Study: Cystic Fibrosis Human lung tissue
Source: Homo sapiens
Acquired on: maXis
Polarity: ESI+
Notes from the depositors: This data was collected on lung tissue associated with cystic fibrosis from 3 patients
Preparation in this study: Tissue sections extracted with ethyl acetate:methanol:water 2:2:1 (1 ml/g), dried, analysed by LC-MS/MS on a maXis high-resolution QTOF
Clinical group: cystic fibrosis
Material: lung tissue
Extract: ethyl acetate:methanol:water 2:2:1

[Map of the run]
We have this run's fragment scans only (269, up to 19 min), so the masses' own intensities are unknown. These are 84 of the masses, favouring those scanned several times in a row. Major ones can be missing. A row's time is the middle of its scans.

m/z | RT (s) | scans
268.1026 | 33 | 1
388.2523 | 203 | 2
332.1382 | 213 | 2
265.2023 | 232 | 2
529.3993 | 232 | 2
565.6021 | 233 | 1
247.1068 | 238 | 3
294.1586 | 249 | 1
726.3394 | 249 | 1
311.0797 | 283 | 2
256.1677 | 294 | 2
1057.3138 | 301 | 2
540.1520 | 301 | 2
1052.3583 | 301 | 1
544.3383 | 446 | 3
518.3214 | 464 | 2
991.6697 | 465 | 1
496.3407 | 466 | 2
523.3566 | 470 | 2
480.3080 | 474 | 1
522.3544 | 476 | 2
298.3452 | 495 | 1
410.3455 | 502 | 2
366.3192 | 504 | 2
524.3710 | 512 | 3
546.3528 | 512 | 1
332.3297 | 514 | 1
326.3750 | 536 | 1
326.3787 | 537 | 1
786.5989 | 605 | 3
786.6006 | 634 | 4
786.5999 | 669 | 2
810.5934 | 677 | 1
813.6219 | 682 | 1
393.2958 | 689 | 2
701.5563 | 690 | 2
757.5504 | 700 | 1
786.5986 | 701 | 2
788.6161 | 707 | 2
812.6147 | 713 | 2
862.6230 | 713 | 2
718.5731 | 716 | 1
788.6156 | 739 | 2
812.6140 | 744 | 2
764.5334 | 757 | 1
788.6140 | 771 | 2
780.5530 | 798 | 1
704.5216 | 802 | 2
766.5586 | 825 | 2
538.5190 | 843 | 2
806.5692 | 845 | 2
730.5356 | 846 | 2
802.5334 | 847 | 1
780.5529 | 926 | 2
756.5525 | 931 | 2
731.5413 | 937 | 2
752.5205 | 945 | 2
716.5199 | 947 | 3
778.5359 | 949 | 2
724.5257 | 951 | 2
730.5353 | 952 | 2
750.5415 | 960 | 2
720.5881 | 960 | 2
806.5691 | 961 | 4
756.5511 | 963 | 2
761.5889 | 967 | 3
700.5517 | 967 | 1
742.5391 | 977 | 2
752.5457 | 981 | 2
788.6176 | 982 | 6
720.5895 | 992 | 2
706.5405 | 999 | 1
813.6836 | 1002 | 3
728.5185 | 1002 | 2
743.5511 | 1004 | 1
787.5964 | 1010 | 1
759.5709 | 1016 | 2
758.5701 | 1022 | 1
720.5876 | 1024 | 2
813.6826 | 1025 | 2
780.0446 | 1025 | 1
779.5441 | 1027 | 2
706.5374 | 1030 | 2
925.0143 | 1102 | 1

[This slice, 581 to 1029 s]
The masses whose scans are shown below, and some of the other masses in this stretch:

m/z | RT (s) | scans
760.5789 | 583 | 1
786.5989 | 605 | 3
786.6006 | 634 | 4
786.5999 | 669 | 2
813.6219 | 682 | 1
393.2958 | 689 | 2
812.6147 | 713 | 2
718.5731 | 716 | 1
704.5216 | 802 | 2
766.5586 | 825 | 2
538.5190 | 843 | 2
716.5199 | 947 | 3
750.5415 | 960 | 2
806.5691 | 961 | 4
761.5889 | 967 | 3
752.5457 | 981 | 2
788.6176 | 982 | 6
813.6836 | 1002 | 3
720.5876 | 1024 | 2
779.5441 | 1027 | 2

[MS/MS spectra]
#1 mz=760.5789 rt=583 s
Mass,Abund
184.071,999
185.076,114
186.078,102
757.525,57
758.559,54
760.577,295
Likely the lipid PC 34:2 (C42H80NO8P, [M+H]+). The selected precursor is its M+2 isotope peak. Estimated probability 0.86.

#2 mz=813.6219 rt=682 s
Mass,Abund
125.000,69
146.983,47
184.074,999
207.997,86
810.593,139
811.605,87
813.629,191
A weak lead: PC 38:3, C46H86NO8P, [M+H]+. The selected precursor is its M+1 isotope peak. Estimated probability 0.69.

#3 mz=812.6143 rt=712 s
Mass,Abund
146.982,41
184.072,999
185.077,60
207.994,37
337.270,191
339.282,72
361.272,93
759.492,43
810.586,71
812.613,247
C46H87NO8P+; most likely C46H86NO8P as [M+H]+. No structure assigned. Estimated probability 0.81.
Assigned peaks:
  337.270: C21H37O3+
  361.272: C23H37O3+
  812.613: C46H87NO8P+ precursor

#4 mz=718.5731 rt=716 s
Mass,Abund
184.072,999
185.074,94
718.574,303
Likely the lipid PC O-32:1 (C40H80NO7P, [M+H]+). A better scan would help confirm this. Estimated probability 0.76.

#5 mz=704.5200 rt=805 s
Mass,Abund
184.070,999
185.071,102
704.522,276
Composition C38H75NO8P+; not identified further. A better scan would help confirm this.

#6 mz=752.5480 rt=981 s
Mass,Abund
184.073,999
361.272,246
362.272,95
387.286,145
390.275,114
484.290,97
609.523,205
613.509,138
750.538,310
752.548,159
No confident formula. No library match.

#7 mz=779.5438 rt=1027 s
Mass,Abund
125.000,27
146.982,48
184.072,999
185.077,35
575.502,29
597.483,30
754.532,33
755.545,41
A weak lead: PC 36:6, C44H76NO8P, [M+H]+. The selected precursor is its M+1 isotope peak. Estimated probability 0.52.

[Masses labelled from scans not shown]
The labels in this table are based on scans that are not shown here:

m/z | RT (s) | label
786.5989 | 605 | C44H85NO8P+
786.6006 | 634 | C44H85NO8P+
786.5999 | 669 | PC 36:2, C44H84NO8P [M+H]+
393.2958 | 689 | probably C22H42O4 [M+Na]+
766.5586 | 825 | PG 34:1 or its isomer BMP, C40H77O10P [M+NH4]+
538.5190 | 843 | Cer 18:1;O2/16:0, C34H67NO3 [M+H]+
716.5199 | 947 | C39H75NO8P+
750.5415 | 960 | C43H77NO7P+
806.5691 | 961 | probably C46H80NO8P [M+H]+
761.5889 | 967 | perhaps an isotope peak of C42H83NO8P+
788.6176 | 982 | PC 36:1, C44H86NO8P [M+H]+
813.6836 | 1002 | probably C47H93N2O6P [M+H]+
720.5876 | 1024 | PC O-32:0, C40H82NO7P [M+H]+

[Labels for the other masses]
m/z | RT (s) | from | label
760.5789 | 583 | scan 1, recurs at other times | perhaps an isotope peak of C42H81NO8P+ (perhaps background, or a peak's tail)
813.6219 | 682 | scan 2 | perhaps an isotope peak of C46H87NO8P+
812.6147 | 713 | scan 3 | probably C46H86NO8P [M+H]+
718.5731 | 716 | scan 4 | likely PC O-32:1, C40H80NO7P [M+H]+
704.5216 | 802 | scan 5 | probably C38H75NO8P+
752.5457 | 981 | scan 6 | no label
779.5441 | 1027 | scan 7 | perhaps an isotope peak of C44H77NO8P+